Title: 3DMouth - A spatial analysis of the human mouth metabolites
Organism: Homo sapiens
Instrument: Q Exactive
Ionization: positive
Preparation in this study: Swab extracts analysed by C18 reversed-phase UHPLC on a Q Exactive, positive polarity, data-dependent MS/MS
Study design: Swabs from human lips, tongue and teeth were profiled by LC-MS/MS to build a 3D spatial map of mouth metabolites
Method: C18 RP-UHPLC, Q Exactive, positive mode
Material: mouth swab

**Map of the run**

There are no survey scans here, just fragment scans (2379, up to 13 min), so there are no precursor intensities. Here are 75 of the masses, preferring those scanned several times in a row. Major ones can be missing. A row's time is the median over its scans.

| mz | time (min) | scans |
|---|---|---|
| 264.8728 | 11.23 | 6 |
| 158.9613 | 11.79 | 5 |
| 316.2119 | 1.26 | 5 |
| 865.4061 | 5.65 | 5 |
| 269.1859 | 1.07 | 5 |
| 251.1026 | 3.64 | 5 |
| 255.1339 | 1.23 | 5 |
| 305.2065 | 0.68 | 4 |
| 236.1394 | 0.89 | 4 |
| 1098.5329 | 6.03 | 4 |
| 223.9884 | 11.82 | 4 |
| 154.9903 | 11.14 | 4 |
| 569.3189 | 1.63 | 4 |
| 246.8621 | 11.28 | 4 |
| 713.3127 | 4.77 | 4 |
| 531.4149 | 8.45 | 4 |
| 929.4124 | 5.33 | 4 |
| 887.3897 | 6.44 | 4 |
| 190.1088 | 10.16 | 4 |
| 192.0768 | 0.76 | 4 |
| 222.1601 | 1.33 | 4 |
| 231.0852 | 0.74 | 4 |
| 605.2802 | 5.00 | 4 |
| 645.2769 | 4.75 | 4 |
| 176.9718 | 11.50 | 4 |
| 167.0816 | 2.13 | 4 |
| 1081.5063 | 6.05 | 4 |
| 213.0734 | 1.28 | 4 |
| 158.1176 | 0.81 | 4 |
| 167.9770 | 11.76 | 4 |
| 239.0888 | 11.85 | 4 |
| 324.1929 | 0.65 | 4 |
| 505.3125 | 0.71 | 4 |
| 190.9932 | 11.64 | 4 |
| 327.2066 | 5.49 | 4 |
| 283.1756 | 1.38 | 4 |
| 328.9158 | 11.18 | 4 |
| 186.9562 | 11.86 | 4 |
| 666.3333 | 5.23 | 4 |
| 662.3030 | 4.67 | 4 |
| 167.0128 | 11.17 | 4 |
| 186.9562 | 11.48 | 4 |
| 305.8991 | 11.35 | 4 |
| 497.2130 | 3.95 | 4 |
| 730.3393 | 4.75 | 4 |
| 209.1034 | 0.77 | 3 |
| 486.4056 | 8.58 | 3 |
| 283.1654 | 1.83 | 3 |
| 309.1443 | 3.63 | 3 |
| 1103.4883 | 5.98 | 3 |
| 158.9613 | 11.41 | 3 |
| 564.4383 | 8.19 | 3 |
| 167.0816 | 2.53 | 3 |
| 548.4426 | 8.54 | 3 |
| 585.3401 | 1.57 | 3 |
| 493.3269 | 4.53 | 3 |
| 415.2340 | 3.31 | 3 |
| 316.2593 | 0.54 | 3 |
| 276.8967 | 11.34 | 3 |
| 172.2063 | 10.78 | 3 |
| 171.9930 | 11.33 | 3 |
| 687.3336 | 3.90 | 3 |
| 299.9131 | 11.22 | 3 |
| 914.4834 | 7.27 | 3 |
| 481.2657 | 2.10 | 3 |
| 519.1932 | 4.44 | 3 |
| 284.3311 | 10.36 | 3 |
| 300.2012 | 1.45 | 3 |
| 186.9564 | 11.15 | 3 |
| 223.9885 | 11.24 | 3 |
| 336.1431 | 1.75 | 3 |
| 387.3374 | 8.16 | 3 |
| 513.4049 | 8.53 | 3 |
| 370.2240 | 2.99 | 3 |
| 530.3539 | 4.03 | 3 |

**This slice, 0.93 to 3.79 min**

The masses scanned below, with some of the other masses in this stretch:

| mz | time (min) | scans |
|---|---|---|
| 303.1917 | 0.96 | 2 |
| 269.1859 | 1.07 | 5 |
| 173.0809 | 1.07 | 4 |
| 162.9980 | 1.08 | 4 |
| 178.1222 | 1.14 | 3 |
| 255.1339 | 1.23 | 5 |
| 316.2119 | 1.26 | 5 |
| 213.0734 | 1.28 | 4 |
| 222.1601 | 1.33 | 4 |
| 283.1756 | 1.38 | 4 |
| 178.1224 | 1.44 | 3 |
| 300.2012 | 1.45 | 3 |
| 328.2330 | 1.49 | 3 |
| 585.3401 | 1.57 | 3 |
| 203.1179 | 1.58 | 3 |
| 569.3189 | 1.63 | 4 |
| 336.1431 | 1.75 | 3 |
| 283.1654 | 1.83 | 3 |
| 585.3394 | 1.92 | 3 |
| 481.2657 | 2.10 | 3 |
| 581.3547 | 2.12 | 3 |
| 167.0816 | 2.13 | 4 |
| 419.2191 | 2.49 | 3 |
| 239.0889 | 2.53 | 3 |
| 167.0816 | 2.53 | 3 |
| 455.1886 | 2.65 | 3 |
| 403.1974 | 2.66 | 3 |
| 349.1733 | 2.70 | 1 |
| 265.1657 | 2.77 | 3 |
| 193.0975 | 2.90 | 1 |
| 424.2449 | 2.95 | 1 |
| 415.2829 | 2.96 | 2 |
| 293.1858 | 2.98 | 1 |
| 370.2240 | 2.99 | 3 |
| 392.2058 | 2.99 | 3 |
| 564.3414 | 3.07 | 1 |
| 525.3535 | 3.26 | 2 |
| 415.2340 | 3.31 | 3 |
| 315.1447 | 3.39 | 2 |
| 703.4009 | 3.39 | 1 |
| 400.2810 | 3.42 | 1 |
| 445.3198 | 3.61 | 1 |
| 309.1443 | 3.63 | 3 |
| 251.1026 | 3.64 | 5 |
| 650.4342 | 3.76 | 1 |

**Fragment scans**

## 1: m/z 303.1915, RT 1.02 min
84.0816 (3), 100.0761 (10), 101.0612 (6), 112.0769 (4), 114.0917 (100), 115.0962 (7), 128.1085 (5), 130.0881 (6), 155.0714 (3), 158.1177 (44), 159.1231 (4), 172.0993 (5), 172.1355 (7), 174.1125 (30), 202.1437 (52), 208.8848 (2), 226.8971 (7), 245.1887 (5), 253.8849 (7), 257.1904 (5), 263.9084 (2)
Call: Likely formula C14H26N2O5 ([M+H]+, ion C14H27N2O5+). This scan alone may not settle the call.
Peak formulas, by exact mass: 100.0761: C5H10NO+; 101.0612: C5H9O2+; 112.0769: C6H10NO+; 114.0917: C6H12NO+; 128.1085: C7H14NO+; 130.0881: C6H12NO2+; 158.1177: C8H16NO2+; 172.1355: C9H18NO2+; 174.1125: C8H16NO3+; 202.1437: C10H20NO3+; 245.1887: C12H25N2O3+ (C2H2O2 lost)

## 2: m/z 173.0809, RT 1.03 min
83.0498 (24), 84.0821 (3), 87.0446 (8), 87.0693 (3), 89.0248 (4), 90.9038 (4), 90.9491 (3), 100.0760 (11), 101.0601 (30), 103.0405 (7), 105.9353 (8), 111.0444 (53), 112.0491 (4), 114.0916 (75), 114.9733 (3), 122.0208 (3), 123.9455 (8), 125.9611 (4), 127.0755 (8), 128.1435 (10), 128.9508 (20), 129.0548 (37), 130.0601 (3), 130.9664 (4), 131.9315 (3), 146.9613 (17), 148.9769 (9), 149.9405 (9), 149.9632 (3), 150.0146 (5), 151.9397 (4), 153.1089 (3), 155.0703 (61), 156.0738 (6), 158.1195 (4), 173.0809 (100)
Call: Ion formula probably C8H13O4+.
Peak formulas, by exact mass: 83.0498: C5H7O+ (C3H6O3 lost); 87.0446: C4H7O2+ (C4H6O2 lost); 89.0248: C3H5O3+ (C5H8O lost); 101.0601: C5H9O2+ (C3H4O2 lost); 103.0405: C4H7O3+ (C4H6O lost); 111.0444: C6H7O2+ (C2H6O2 lost); 127.0755: C7H11O2+ (CH2O2 lost); 129.0548: C6H9O3+ (C2H4O lost); 173.0809: C8H13O4+ precursor

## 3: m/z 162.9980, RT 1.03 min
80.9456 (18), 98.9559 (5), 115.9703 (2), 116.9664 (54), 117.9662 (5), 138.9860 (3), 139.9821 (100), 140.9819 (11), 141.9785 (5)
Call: Likely inorganic or metal-containing ion.

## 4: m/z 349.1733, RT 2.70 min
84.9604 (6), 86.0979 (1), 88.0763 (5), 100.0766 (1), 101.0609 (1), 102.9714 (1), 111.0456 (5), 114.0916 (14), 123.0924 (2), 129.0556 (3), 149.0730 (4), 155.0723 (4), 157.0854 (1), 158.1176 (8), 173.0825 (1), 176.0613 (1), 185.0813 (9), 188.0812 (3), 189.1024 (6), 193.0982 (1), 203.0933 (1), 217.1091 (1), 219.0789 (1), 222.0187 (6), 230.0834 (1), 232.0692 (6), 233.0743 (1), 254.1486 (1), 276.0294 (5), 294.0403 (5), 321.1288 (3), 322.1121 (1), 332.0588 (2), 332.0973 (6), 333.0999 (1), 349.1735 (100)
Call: Small ions: 88.0763 C4H10NO+, 86.0979 C5H12N+. No confident formula. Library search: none.

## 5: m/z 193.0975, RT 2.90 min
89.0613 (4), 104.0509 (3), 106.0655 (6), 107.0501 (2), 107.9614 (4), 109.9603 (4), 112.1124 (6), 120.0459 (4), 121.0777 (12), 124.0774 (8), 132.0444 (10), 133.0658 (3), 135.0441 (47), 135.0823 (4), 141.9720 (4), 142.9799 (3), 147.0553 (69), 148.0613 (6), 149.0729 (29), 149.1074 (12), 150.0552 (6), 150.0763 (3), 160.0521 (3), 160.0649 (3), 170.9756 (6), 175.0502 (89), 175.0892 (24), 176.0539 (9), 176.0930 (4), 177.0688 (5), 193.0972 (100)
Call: Ion formula probably C10H13N2O2+.
Peak formulas, by exact mass: 106.0655: C7H8N+ (C3H5NO2 lost); 120.0459: C7H6NO+ (C3H7NO lost); 121.0777: C7H9N2+ (C3H4O2 lost); 124.0774: C7H10NO+ (C3H3NO lost); 132.0444: C8H6NO+ (C2H7NO lost); 135.0441: C8H7O2+ (C2H6N2 lost); 135.0823: C9H11O+ (CH2N2O lost); 147.0553: C8H7N2O+ (C2H6O lost); 149.0729: C8H9N2O+ (C2H4O lost); 149.1074: C9H13N2+ (CO2 lost); 150.0552: C8H8NO2+ (C2H5N lost); 175.0892: C10H11N2O+ (H2O lost); 193.0972: C10H13N2O2+ precursor

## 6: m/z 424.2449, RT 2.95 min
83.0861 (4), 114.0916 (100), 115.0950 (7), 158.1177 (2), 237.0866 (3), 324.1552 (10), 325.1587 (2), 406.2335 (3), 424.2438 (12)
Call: Ion formula probably C21H34N3O6+.
Peak formulas, by exact mass: 83.0861: C6H11+; 114.0916: C6H12NO+; 324.1552: C15H22N3O5+; 424.2438: C21H34N3O6+ precursor

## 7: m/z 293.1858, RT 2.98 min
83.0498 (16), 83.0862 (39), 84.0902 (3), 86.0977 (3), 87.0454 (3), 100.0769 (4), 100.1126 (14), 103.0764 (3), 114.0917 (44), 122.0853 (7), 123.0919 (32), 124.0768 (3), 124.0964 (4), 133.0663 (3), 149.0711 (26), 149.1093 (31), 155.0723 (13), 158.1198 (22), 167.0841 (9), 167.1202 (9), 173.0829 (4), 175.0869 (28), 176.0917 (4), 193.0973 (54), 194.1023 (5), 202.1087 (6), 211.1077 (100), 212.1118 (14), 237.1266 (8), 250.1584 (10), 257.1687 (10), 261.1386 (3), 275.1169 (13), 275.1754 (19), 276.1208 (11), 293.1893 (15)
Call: Likely formula C16H24N2O3 ([M+H]+, ion C16H25N2O3+).
Peak formulas, by exact mass: 83.0498: C5H7O+; 83.0862: C6H11+; 100.0769: C5H10NO+; 100.1126: C6H14N+; 114.0917: C6H12NO+; 123.0919: C7H11N2+; 149.0711: C8H9N2O+; 149.1093: C9H13N2+; 158.1198: C8H16NO2+; 167.1202: C9H15N2O+; 175.0869: C10H11N2O+; 193.0973: C10H13N2O2+; 211.1077: C10H15N2O3+ (C6H10 lost); 237.1266: C12H17N2O3+ (C4H8 lost); 257.1687: C16H21N2O+ (2 H2O lost); 275.1754: C16H23N2O2+ (H2O lost); 293.1893: C16H25N2O3+ precursor

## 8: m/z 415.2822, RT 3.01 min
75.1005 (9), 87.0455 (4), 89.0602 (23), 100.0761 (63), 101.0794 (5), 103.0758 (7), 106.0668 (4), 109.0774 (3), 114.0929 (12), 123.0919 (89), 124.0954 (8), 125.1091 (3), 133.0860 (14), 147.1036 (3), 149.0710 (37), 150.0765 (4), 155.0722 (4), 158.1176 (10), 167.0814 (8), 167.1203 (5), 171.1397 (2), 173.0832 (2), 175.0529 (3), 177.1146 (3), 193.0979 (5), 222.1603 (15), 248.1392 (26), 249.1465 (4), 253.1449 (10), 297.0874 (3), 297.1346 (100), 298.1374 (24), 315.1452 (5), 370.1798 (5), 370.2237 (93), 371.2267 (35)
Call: Mass differences fit C2H7N to 370.2237. Small ions: 89.0602 C4H9O2+. Possible markers: 89.0602 (polyethylene glycol unit). No confident formula. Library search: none.

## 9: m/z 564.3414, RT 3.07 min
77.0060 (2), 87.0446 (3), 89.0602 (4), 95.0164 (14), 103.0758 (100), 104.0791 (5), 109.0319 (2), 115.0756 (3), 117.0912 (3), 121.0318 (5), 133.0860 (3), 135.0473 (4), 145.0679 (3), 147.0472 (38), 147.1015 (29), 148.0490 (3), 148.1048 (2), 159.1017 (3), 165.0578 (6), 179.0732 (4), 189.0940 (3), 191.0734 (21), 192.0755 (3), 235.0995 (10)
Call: Ion formula probably C24H54NO11S+.
Peak formulas, by exact mass: 89.0602: C4H9O2+; 95.0164: C2H7O2S+; 103.0758: C5H11O2+; 121.0318: C4H9O2S+; 135.0473: C5H11O2S+; 147.0472: C6H11O2S+; 147.1015: C7H15O3+; 165.0578: C6H13O3S+; 191.0734: C8H15O3S+

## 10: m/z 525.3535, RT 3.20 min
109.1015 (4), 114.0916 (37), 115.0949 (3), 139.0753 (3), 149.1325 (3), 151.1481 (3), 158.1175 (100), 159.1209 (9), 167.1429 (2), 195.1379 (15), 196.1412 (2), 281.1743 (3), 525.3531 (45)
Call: Ion formula probably C28H49N2O7+.
Peak formulas, by exact mass: 114.0916: C6H12NO+; 158.1175: C8H16NO2+; 195.1379: C12H19O2+; 525.3531: C28H49N2O7+ precursor

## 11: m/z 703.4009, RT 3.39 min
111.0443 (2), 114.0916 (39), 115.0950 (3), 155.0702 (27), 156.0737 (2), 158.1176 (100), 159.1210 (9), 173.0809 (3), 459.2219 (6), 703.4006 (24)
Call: Ion formula probably C30H64NaO16+. This ion alone may not settle the call. Some main peaks are unassigned, so the spectrum may be mixed.

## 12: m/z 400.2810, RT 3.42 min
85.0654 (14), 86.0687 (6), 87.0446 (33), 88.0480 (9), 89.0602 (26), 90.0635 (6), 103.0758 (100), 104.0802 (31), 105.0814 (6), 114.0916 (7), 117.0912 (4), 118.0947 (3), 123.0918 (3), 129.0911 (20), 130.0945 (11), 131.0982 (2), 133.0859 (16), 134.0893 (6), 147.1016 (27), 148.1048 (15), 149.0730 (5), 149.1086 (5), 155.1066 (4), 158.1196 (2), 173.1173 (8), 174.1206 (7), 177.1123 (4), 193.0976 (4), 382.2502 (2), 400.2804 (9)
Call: Ion formula probably C18H40NO8+. What was isolated is the M+2 isotope of that ion.

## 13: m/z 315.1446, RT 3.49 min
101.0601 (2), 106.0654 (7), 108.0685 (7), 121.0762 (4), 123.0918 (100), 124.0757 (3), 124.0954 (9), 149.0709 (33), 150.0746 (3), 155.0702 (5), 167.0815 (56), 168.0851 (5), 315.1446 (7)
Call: Ranked ion formulas (unconfirmed): C16H19N4O3+, score 0.39. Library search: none.

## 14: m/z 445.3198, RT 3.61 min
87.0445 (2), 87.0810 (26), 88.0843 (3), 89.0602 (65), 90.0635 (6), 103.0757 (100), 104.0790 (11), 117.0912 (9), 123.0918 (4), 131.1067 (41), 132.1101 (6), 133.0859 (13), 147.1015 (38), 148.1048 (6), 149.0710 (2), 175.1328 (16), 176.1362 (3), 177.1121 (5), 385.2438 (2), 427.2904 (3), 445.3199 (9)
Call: Likely formula C20H42O9 ([M+NH4]+, ion C20H46NO9+). Likely class: Organooxygen compounds. What was isolated is the M+1 isotope of that ion.

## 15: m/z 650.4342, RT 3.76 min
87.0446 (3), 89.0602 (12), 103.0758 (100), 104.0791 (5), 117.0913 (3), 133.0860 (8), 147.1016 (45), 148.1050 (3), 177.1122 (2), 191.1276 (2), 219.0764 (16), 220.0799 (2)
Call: Likely formula C29H60O14 ([M+NH4]+, ion C29H64NO14+). Likely class: Organooxygen compounds.
Structure candidates for C29H60O14 [M+NH4]+, most likely first: 0.23 CCOCCOCCOCCOCCOCCOCCOCCOCCOCCOCCOCCOCCOCCOC; 0.77 none of these
Peak formulas, by exact mass: 89.0602: C4H9O2+; 103.0758: C5H11O2+; 133.0860: C6H13O3+; 147.1016: C7H15O3+

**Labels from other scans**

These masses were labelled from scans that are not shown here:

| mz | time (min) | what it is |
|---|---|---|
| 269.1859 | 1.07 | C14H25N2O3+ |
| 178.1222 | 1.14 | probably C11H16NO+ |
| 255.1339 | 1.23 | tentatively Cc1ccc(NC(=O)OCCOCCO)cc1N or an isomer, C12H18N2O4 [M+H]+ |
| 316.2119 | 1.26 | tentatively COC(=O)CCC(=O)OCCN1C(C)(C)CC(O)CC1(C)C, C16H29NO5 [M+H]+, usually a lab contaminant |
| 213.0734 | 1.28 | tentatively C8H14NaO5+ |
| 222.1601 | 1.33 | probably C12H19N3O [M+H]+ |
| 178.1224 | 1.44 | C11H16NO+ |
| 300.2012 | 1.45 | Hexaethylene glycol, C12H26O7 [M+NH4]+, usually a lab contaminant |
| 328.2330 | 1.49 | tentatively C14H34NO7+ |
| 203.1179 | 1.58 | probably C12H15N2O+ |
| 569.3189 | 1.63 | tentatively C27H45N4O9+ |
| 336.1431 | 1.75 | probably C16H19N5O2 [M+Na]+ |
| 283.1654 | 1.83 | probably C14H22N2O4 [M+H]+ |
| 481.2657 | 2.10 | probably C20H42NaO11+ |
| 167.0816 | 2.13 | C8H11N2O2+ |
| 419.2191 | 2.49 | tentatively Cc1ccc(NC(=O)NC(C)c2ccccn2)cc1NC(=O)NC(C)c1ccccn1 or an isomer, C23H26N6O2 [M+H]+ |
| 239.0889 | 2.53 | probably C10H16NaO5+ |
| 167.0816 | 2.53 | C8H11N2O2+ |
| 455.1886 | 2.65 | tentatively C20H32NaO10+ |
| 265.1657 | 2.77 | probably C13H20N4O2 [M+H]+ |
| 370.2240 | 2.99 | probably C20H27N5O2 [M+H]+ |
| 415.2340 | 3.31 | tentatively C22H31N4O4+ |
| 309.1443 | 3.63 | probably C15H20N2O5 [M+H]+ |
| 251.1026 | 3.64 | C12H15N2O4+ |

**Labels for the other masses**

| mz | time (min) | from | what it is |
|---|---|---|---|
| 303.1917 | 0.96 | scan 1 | probably C14H26N2O5 [M+H]+ |
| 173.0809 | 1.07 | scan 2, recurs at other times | tentatively C8H13O4+ (perhaps background, or a peak's tail) |
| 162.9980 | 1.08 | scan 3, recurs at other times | probably an inorganic or metal-containing ion (perhaps background, or a peak's tail) |
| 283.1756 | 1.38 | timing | probably [M+H]+ of the molecule that gives 300.2012 (Hexaethylene glycol), usually a lab contaminant |
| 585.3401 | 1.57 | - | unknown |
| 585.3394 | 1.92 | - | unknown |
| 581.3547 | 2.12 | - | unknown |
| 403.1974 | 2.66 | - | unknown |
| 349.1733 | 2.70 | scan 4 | unknown |
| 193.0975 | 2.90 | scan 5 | tentatively C10H13N2O2+ |
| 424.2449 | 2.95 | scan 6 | tentatively C21H34N3O6+ |
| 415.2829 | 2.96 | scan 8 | unknown |
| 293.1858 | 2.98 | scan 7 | probably C16H24N2O3 [M+H]+ |
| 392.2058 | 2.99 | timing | probably [M+Na]+ of the molecule that gives 370.2240 (C20H27N5O2) |
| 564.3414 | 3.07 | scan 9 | tentatively C24H54NO11S+, in a PEG-type series, so probably a contaminant |
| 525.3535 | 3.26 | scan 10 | tentatively C28H49N2O7+ |
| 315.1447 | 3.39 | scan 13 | unknown |
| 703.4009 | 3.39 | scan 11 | tentatively C30H64NaO16+ (the spectrum may be mixed) |
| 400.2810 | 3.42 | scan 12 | perhaps an isotope peak of C18H40NO8+ |
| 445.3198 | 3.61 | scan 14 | perhaps an isotope peak of C20H46NO9+ |
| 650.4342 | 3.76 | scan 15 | probably C29H60O14 [M+NH4]+ |

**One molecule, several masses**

- At 1.45 min, 2 masses probably come from one molecule, Hexaethylene glycol (C12H26O7), usually a lab contaminant: 300.2012 [M+NH4]+ and 283.1756 [M+H]+.
- At 2.99 min, 2 masses probably come from one molecule, C20H27N5O2: 370.2240 [M+H]+ and 392.2058 [M+Na]+.